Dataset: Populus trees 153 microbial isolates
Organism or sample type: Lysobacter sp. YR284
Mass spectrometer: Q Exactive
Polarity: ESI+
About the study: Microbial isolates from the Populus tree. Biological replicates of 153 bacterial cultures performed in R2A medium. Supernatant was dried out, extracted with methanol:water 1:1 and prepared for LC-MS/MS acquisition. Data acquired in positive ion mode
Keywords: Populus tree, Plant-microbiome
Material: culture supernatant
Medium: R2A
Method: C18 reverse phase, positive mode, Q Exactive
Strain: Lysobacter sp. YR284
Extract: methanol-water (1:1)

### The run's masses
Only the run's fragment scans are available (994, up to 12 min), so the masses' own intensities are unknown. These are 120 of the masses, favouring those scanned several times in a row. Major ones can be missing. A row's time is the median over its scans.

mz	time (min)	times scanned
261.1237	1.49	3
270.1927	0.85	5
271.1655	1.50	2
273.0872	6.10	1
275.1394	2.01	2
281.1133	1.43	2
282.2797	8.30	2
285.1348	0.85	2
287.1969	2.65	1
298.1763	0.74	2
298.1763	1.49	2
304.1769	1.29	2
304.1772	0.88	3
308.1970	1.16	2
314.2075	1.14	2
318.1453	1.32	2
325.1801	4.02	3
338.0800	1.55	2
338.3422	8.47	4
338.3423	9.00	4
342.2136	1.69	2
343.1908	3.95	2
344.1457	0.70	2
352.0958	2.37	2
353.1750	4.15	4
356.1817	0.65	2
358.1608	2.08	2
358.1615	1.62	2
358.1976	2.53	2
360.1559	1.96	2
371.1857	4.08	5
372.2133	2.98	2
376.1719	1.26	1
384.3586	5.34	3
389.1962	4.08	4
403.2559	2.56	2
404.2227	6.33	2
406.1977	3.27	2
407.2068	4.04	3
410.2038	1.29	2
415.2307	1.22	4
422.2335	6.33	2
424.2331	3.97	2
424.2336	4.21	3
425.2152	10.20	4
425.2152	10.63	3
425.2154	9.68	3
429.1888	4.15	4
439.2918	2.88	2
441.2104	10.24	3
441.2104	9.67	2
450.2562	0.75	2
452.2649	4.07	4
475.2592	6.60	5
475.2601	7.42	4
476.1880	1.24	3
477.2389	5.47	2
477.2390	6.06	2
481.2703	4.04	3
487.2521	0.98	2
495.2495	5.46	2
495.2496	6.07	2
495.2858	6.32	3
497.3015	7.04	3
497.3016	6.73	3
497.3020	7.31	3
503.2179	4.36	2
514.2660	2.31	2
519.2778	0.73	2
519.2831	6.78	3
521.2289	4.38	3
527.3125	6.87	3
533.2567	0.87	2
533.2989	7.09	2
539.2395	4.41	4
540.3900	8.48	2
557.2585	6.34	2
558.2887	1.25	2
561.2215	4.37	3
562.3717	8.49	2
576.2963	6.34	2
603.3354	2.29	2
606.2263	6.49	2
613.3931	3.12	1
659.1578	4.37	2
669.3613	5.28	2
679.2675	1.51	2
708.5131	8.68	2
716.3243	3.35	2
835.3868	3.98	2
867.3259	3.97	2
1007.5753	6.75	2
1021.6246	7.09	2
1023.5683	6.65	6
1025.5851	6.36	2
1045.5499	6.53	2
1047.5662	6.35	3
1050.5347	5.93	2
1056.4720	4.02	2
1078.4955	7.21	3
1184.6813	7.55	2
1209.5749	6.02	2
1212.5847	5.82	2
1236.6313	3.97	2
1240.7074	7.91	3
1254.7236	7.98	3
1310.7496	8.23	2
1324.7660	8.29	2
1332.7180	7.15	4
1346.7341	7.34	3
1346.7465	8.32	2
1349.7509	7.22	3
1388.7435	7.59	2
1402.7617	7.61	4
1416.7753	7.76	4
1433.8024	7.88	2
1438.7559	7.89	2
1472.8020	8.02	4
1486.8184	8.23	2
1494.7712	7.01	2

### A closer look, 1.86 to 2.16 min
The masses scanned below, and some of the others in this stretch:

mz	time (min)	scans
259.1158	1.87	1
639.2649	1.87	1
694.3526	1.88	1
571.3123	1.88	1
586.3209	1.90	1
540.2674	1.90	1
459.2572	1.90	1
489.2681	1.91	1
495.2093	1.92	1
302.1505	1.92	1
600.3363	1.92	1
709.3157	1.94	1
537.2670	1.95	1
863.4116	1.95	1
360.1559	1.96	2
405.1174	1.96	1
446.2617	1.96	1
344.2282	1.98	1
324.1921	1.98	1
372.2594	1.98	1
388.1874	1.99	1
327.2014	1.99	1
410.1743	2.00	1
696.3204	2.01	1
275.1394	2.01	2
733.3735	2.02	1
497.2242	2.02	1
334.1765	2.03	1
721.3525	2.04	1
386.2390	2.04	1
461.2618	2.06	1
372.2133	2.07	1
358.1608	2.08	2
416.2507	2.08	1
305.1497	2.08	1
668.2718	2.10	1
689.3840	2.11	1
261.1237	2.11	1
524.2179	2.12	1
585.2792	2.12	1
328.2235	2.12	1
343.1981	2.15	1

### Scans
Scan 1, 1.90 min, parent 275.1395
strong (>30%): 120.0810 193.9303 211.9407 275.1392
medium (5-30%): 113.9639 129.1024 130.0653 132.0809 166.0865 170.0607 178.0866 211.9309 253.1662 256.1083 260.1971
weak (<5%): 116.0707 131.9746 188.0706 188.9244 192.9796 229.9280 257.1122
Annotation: The ion is C15H19N2O3+. A better scan would help confirm this.

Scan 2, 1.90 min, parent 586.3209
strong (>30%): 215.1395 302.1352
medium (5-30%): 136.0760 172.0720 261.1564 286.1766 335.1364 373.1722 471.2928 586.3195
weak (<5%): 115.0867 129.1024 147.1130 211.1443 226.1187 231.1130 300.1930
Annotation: Tentative composition C25H44N7O9+. This ion alone may not settle the call. Estimated probability 0.52.
Assigned peaks:
- 129.1024: C6H13N2O+
- 136.0760: C8H10NO+
- 172.0720: C6H10N3O3+
- 211.1443: C11H19N2O2+
- 215.1395: C10H19N2O3+
- 261.1564: C10H21N4O4+
- 286.1766: C13H24N3O4+
- 373.1722: C15H25N4O7+
- 471.2928: C21H39N6O6+
- 586.3195: C25H44N7O9+ precursor

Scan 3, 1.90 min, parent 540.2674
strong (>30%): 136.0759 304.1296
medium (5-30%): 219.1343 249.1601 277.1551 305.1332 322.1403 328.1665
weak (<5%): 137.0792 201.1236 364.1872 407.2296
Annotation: Tentative composition C24H38N5O9+. Estimated probability 0.53.
Assigned peaks:
- 136.0759: C8H10NO+
- 201.1236: C9H17N2O3+
- 219.1343: C9H19N2O4+
- 249.1601: C14H21N2O2+
- 277.1551: C15H21N2O3+
- 304.1296: C15H18N3O4+
- 322.1403: C15H20N3O5+
- 328.1665: C18H22N3O3+
- 364.1872: C18H26N3O5+

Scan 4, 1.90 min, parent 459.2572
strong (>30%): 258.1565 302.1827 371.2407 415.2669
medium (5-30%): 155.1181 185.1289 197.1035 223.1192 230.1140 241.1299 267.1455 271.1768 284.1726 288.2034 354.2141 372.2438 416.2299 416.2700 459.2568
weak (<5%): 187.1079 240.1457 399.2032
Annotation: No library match. Ranked ion formulas (unconfirmed): C19H35N6O7+ 0.15. Losses from the precursor: CO2 to 415.2669. Low-mass fragments fit 155.1181 C8H15N2O+.

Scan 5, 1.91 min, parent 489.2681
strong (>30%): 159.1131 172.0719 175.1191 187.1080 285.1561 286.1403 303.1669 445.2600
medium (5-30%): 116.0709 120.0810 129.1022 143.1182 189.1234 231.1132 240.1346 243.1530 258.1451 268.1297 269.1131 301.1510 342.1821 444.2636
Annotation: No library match. No formula scored well. Low-mass fragments fit 172.0719 C6H10N3O3+, 159.1131 C7H15N2O2+, 143.1182 C7H15N2O+, 129.1022 C6H13N2O+, 120.0810 C8H10N+, 116.0709 C5H10NO2+.

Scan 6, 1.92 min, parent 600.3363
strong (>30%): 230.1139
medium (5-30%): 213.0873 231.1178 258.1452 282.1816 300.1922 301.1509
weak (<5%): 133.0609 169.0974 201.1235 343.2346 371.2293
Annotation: Tentative composition C26H46N7O9+. This ion alone may not settle the call. Estimated probability 0.61.
Assigned peaks:
- 133.0609: C4H9N2O3+
- 213.0873: C9H13N2O4+
- 230.1139: C9H16N3O4+
- 258.1452: C11H20N3O4+
- 282.1816: C14H24N3O3+
- 300.1922: C14H26N3O4+
- 301.1509: C12H21N4O5+

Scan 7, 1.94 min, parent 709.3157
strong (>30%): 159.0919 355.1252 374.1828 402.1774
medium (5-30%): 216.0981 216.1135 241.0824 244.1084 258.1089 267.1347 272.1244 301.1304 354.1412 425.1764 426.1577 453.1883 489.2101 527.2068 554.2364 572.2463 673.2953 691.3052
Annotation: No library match. Ranked ion formulas (unconfirmed): C29H49N4O16+ 0.09. Losses from the precursor: H2O to 691.3052, 2 H2O to 673.2953. Low-mass fragments fit 159.0919 C10H11N2+.

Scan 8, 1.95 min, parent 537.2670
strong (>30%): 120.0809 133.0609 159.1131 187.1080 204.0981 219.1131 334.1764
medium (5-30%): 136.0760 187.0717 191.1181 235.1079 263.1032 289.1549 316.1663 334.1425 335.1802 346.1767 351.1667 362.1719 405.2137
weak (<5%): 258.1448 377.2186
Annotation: Likely formula C24H36N6O8 ([M+H]+, ion C24H37N6O8+). Estimated probability 0.72.
Candidates for C24H36N6O8 [M+H]+, with the chance of each:
- CC(NC(=O)C(Cc1ccccc1)NC(=O)C(NC(=O)C(N)CO)C(C)C)C(=O)NC(CC(N)=O)C(=O)O: 0.16
- CC(NC(=O)C(Cc1ccccc1)NC(=O)C(CO)NC(=O)C(N)C(C)C)C(=O)NC(CC(N)=O)C(=O)O (in silico): 0.05
- CC(NC(=O)C(NC(=O)C(N)CO)C(C)C)C(=O)NC(Cc1ccccc1)C(=O)NC(CC(N)=O)C(=O)O (in silico): 0.03
- none of these: 0.76
Assigned peaks:
- 120.0809: C8H10N+
- 133.0609: C4H9N2O3+
- 136.0760: C8H10NO+
- 159.1131: C7H15N2O2+
- 187.0717: C7H11N2O4+
- 187.1080: C8H15N2O3+
- 191.1181: C11H15N2O+
- 204.0981: C7H14N3O4+
- 219.1131: C12H15N2O2+
- 235.1079: C12H15N2O3+
- 258.1448: C11H20N3O4+
- 289.1549: C16H21N2O3+
- 316.1663: C17H22N3O3+
- 334.1764: C17H24N3O4+
- 346.1767: C18H24N3O4+
- 351.1667: C16H23N4O5+
- 362.1719: C18H24N3O5+
- 405.2137: C20H29N4O5+

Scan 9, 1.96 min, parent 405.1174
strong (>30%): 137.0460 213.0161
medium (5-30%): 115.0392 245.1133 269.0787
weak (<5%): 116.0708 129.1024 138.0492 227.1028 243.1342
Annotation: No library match. Ranked ion formulas (unconfirmed): C14H22N4O8P+ 0.25. Low-mass fragments fit 137.0460 C5H5N4O+, 115.0392 C5H7O3+.

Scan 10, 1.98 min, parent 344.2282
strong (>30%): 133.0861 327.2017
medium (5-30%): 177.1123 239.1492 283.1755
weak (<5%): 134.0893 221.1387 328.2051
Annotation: Best structure, with high confidence: heptaethylene glycol, OCCOCCOCCOCCOCCOCCOCCO (C14H30O8, [M+NH4]+). Estimated probability 0.99. Likely class: Organooxygen compounds.
Candidates for C14H30O8 [M+NH4]+, with the chance of each:
- heptaethylene glycol, OCCOCCOCCOCCOCCOCCOCCO: 0.99
- none of these: 0.01
Assigned peaks:
- 133.0861: C6H13O3+
- 177.1123: C8H17O4+
- 239.1492: C10H23O6+
- 283.1755: C12H27O7+
- 327.2017: C14H31O8+

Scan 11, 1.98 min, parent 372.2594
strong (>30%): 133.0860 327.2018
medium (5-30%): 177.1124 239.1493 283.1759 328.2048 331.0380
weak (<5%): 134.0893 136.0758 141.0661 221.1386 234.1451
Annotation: Tentative composition C16H38NO8+. Estimated probability 0.57.
Candidates for C16H34O8 [M+NH4]+, with the chance of each:
- CCOCCOCCOCCOCCOCCOCCOCCO: 0.28
- CCC(O)COCCOCCOCCOCCOCCOCCO: 0.05
- none of these: 0.67
Assigned peaks:
- 133.0860: C6H13O3+
- 177.1124: C8H17O4+
- 239.1493: C10H23O6+
- 283.1759: C12H27O7+
- 327.2018: C14H31O8+

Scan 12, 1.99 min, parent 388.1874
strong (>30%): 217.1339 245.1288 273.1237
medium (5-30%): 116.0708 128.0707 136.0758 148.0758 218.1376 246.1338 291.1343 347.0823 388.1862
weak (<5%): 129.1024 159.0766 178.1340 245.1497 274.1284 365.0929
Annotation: Tentative composition C20H26N3O5+. Estimated probability 0.79.
Assigned peaks:
- 116.0708: C5H10NO2+
- 128.0707: C6H10NO2+
- 136.0758: C8H10NO+
- 148.0758: C9H10NO+
- 217.1339: C13H17N2O+
- 245.1288: C14H17N2O2+
- 273.1237: C15H17N2O3+
- 291.1343: C15H19N2O4+
- 388.1862: C20H26N3O5+ precursor

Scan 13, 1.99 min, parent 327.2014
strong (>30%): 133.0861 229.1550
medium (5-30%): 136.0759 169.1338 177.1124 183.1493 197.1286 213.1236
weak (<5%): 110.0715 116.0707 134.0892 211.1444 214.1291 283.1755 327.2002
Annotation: Elutes with scan 10, and the two masses fit one molecule, C14H30O8, as [M+NH4]+ there and [M+H]+ here. [M+H]+ of C14H30O8: heptaethylene glycol, OCCOCCOCCOCCOCCOCCOCCO, or an isomer much like it. Estimated probability 0.99. Likely class: Organooxygen compounds.
Candidates for C14H30O8 [M+H]+, with the chance of each:
- heptaethylene glycol, OCCOCCOCCOCCOCCOCCOCCO: 0.42
- none of these: 0.58
Assigned peaks:
- 133.0861: C6H13O3+
- 177.1124: C8H17O4+
- 327.2002: C14H31O8+ precursor

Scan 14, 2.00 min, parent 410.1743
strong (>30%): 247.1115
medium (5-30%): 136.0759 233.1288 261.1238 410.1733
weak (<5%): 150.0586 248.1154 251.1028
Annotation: Likely formula C19H27N3O5S ([M+H]+, ion C19H28N3O5S+). Estimated probability 0.76.
Candidates for C19H27N3O5S [M+H]+, with the chance of each:
- Tyr-Pro-Met, CSCCC(NC(=O)C1CCCN1C(=O)C(N)Cc1ccc(O)cc1)C(=O)O: 0.12
- CCOC(=O)C(CS)NC(=O)C1CCCN1C(=O)C(N)Cc1ccc(O)cc1 (in silico): 0.04
- none of these: 0.84
Assigned peaks:
- 136.0759: C8H10NO+
- 233.1288: C13H17N2O2+
- 261.1238: C14H17N2O3+
- 410.1733: C19H28N3O5S+ precursor

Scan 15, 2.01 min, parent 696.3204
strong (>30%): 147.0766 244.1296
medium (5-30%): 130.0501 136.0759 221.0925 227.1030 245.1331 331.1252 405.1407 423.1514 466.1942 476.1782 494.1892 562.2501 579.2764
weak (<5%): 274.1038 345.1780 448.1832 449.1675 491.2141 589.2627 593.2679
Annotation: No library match. No formula scored well. Low-mass fragments fit 147.0766 C5H11N2O3+, 136.0759 C8H10NO+, 130.0501 C5H8NO3+.

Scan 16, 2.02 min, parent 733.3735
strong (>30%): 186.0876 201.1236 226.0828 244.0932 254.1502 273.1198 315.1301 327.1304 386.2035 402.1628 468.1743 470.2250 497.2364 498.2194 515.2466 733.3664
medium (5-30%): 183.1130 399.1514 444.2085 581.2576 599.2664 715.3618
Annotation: Tentative composition C30H53N8O13+. Estimated probability 0.54.
Assigned peaks:
- 183.1130: C9H15N2O2+
- 186.0876: C7H12N3O3+
- 201.1236: C9H17N2O3+
- 226.0828: C9H12N3O4+
- 244.0932: C9H14N3O5+
- 254.1502: C12H20N3O3+
- 273.1198: C10H17N4O5+
- 402.1628: C15H24N5O8+
- 599.2664: C25H39N6O11+
- 715.3618: C30H51N8O12+
- 733.3664: C30H53N8O13+ precursor

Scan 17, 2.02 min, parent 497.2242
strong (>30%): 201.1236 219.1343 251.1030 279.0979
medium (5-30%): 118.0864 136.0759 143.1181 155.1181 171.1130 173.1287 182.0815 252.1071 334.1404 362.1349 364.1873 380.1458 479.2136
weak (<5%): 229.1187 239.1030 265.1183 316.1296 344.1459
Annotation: Likely formula C22H32N4O9 ([M+H]+, ion C22H33N4O9+). Estimated probability 1.00. Likely class: Polypeptides.
Assigned peaks:
- 118.0864: C5H12NO2+
- 136.0759: C8H10NO+
- 143.1181: C7H15N2O+
- 155.1181: C8H15N2O+
- 171.1130: C8H15N2O2+
- 173.1287: C8H17N2O2+
- 182.0815: C9H12NO3+
- 201.1236: C9H17N2O3+
- 219.1343: C9H19N2O4+
- 239.1030: C11H15N2O4+
- 251.1030: C12H15N2O4+
- 265.1183: C13H17N2O4+
- 279.0979: C13H15N2O5+
- 316.1296: C16H18N3O4+
- 334.1404: C16H20N3O5+
- 344.1459: C14H22N3O7+
- 362.1349: C17H20N3O6+
- 364.1873: C18H26N3O5+
- 380.1458: C17H22N3O7+
- 479.2136: C22H31N4O8+

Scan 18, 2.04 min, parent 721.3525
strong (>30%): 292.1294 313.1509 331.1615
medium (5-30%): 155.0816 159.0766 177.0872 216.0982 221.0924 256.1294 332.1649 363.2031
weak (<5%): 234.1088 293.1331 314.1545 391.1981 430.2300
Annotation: Tentative composition C32H49N8O11+. Estimated probability 0.56.
Assigned peaks:
- 155.0816: C7H11N2O2+
- 159.0766: C6H11N2O3+
- 177.0872: C6H13N2O4+
- 216.0982: C8H14N3O4+
- 221.0924: C11H13N2O3+
- 234.1088: C8H16N3O5+
- 256.1294: C11H18N3O4+
- 292.1294: C14H18N3O4+
- 313.1509: C13H21N4O5+

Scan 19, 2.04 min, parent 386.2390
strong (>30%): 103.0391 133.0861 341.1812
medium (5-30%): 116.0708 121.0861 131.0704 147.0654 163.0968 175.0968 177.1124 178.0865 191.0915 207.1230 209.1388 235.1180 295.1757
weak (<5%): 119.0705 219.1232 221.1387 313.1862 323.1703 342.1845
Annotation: Tentative composition C16H36NO9+. Estimated probability 0.75.
Assigned peaks:
- 103.0391: C4H7O3+
- 119.0705: C5H11O3+
- 121.0861: C5H13O3+
- 131.0704: C6H11O3+
- 133.0861: C6H13O3+
- 147.0654: C6H11O4+
- 163.0968: C7H15O4+
- 175.0968: C8H15O4+
- 177.1124: C8H17O4+
- 178.0865: C10H12NO2+
- 191.0915: C8H15O5+
- 207.1230: C9H19O5+
- 209.1388: C9H21O5+
- 221.1387: C10H21O5+
- 295.1757: C13H27O7+
- 313.1862: C13H29O8+
- 323.1703: C14H27O8+
- 341.1812: C14H29O9+

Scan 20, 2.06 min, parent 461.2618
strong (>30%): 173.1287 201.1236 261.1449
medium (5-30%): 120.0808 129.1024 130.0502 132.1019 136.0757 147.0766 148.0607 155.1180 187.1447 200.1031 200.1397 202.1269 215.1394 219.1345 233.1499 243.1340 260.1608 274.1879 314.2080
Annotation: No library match. Ranked ion formulas (unconfirmed): C20H37N4O8+ 0.09. Low-mass fragments fit 173.1287 C8H17N2O2+, 155.1180 C8H15N2O+, 148.0607 C5H10NO4+, 147.0766 C5H11N2O3+, 136.0757 C8H10NO+, 132.1019 C6H14NO2+, 130.0502 C5H8NO3+, 129.1024 C6H13N2O+, 120.0808 C8H10N+.

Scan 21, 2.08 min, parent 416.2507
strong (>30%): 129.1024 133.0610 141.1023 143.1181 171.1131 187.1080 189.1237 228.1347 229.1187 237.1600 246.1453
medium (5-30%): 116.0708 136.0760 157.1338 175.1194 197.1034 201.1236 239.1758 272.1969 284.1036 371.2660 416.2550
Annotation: Tentative composition C18H34N5O6+. Estimated probability 0.81.
Candidates for C18H33N5O6 [M+H]+, with the chance of each:
- CC(C)CC(NC(=O)CNC(=O)CNC(=O)C(CC(C)C)NC(=O)CN)C(=O)O: 0.19
- none of these: 0.81
Assigned peaks:
- 116.0708: C5H10NO2+
- 129.1024: C6H13N2O+
- 133.0610: C4H9N2O3+
- 136.0760: C8H10NO+
- 141.1023: C7H13N2O+
- 143.1181: C7H15N2O+
- 157.1338: C8H17N2O+
- 171.1131: C8H15N2O2+
- 175.1194: C6H15N4O2+
- 187.1080: C8H15N2O3+
- 189.1237: C8H17N2O3+
- 197.1034: C8H13N4O2+
- 201.1236: C9H17N2O3+
- 228.1347: C10H18N3O3+
- 229.1187: C10H17N2O4+
- 237.1600: C13H21N2O2+
- 239.1758: C13H23N2O2+
- 246.1453: C10H20N3O4+
- 272.1969: C13H26N3O3+
- 416.2550: C18H34N5O6+ precursor

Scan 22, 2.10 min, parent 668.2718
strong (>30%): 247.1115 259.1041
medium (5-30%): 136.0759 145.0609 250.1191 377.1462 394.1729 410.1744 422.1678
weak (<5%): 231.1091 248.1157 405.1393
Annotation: Likely formula C28H41N7O10S ([M+H]+, ion C28H42N7O10S+). Estimated probability 0.99. Likely class: Polypeptides.
Assigned peaks:
- 136.0759: C8H10NO+
- 145.0609: C5H9N2O3+
- 231.1091: C8H15N4O4+
- 250.1191: C12H16N3O3+
- 259.1041: C9H15N4O5+

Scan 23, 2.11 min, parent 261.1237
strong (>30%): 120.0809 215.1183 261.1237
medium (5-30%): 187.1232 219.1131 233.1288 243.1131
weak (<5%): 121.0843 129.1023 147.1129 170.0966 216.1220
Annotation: [M+H]+ of C14H16N2O3; a weak lead is cyclo(Phe-4-Hyp), O=C1C(Cc2ccccc2)N=C(O)C2CC(O)CN12 or something close to it. Estimated probability 0.52. Likely class: Carboxylic acids and derivatives.
Candidates for C14H16N2O3 [M+H]+, with the chance of each:
- cyclo(Phe-4-Hyp), O=C1C(Cc2ccccc2)N=C(O)C2CC(O)CN12: 0.36
- cyclo(-L-Phe-D-6-Hyp), O=C1C(Cc2ccccc2)N=C(O)C2(O)CCCN12: 0.16
- none of these: 0.48
Assigned peaks:
- 120.0809: C8H10N+
- 170.0966: C12H12N+
- 187.1232: C12H15N2+
- 215.1183: C13H15N2O+
- 219.1131: C12H15N2O2+
- 233.1288: C13H17N2O2+
- 243.1131: C14H15N2O2+
- 261.1237: C14H17N2O3+ precursor

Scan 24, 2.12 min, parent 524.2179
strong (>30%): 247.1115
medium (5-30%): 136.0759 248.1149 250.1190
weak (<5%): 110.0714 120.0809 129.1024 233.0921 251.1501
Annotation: The ion is C23H34N5O7S+. Estimated probability 0.98. Likely class: Polypeptides.
Assigned peaks:
- 136.0759: C8H10NO+
- 250.1190: C12H16N3O3+

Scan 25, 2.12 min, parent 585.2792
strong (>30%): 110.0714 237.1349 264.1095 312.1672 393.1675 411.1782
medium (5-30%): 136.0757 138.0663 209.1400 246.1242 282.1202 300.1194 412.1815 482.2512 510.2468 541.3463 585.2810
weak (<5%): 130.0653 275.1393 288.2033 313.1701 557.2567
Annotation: Tentative composition C27H37N8O7+. Estimated probability 0.56.
Assigned peaks:
- 110.0714: C5H8N3+
- 130.0653: C9H8N+
- 136.0757: C8H10NO+
- 138.0663: C6H8N3O+
- 209.1400: C10H17N4O+
- 237.1349: C11H17N4O2+
- 246.1242: C13H16N3O2+
- 264.1095: C11H14N5O3+
- 275.1393: C15H19N2O3+
- 282.1202: C11H16N5O4+
- 288.2033: C12H26N5O3+
- 300.1194: C12H18N3O6+
- 312.1672: C13H22N5O4+
- 411.1782: C20H23N6O4+
- 482.2512: C24H32N7O4+
- 510.2468: C25H32N7O5+
- 585.2810: C27H37N8O7+ precursor

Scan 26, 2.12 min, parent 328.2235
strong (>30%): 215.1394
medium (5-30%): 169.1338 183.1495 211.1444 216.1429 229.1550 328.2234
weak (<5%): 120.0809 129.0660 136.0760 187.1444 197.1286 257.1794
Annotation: Likely formula C16H29N3O4 ([M+H]+, ion C16H30N3O4+). Estimated probability 0.98.
Candidates for C16H29N3O4 [M+H]+, with the chance of each:
- Ile-Pro-Val, CCC(C)C(N)C(=O)N1CCCC1C(=O)NC(C(=O)O)C(C)C: 0.28
- Leu-Pro-Val, CC(C)CC(N)C(=O)N1CCCC1C(=O)NC(C(=O)O)C(C)C: 0.14
- Diprotin B, CC(C)CC(NC(=O)C1CCCN1C(=O)C(N)C(C)C)C(=O)O: 0.08
- CCC(C)C(NC(=O)C1CCCN1C(=O)C(N)C(C)C)C(=O)O: 0.06
- none of these: 0.44
Assigned peaks:
- 169.1338: C9H17N2O+
- 183.1495: C10H19N2O+
- 187.1444: C9H19N2O2+
- 211.1444: C11H19N2O2+
- 215.1394: C10H19N2O3+
- 229.1550: C11H21N2O3+
- 328.2234: C16H30N3O4+ precursor

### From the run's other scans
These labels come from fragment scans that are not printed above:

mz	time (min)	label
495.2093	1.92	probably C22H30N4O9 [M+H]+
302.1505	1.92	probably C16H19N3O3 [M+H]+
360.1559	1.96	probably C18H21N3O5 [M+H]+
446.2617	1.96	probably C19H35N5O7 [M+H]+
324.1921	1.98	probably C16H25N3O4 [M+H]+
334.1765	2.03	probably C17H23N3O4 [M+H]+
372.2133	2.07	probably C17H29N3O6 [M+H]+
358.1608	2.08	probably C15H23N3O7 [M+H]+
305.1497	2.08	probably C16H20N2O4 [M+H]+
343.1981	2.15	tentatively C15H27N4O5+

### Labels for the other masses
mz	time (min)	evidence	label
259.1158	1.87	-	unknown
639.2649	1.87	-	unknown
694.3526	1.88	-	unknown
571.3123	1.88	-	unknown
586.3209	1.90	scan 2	tentatively C25H44N7O9+
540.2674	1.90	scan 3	tentatively C24H38N5O9+
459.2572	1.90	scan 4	unknown
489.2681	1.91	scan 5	unknown
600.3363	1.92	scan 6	tentatively C26H46N7O9+
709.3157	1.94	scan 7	unknown
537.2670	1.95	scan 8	probably C24H36N6O8 [M+H]+
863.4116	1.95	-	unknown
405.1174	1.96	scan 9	unknown
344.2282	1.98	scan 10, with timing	probably [M+NH4]+ of the molecule that gives 327.2014 (heptaethylene glycol or an isomer), usually a lab contaminant
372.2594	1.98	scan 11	tentatively C16H38NO8+
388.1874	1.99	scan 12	tentatively C20H26N3O5+
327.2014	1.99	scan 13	heptaethylene glycol or an isomer, C14H30O8 [M+H]+, usually a lab contaminant
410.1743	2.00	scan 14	probably C19H27N3O5S [M+H]+
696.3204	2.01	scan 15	unknown
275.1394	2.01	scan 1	probably C15H19N2O3+
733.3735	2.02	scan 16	tentatively C30H53N8O13+
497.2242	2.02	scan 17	probably C22H32N4O9 [M+H]+
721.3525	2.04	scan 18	tentatively C32H49N8O11+
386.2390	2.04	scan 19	tentatively C16H36NO9+, in a PEG-type series, so probably a contaminant
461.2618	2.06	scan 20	unknown
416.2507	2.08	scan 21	tentatively C18H34N5O6+
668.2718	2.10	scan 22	probably C28H41N7O10S [M+H]+
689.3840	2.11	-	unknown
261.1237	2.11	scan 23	tentatively cyclo(Phe-4-Hyp) or an isomer, C14H16N2O3 [M+H]+
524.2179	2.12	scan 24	C23H34N5O7S+
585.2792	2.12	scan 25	tentatively C27H37N8O7+
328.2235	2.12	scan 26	probably C16H29N3O4 [M+H]+

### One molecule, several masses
- At 1.99 min, 2 masses probably come from one molecule, heptaethylene glycol or an isomer (C14H30O8), usually a lab contaminant: 327.2014 [M+H]+ and 344.2282 [M+NH4]+.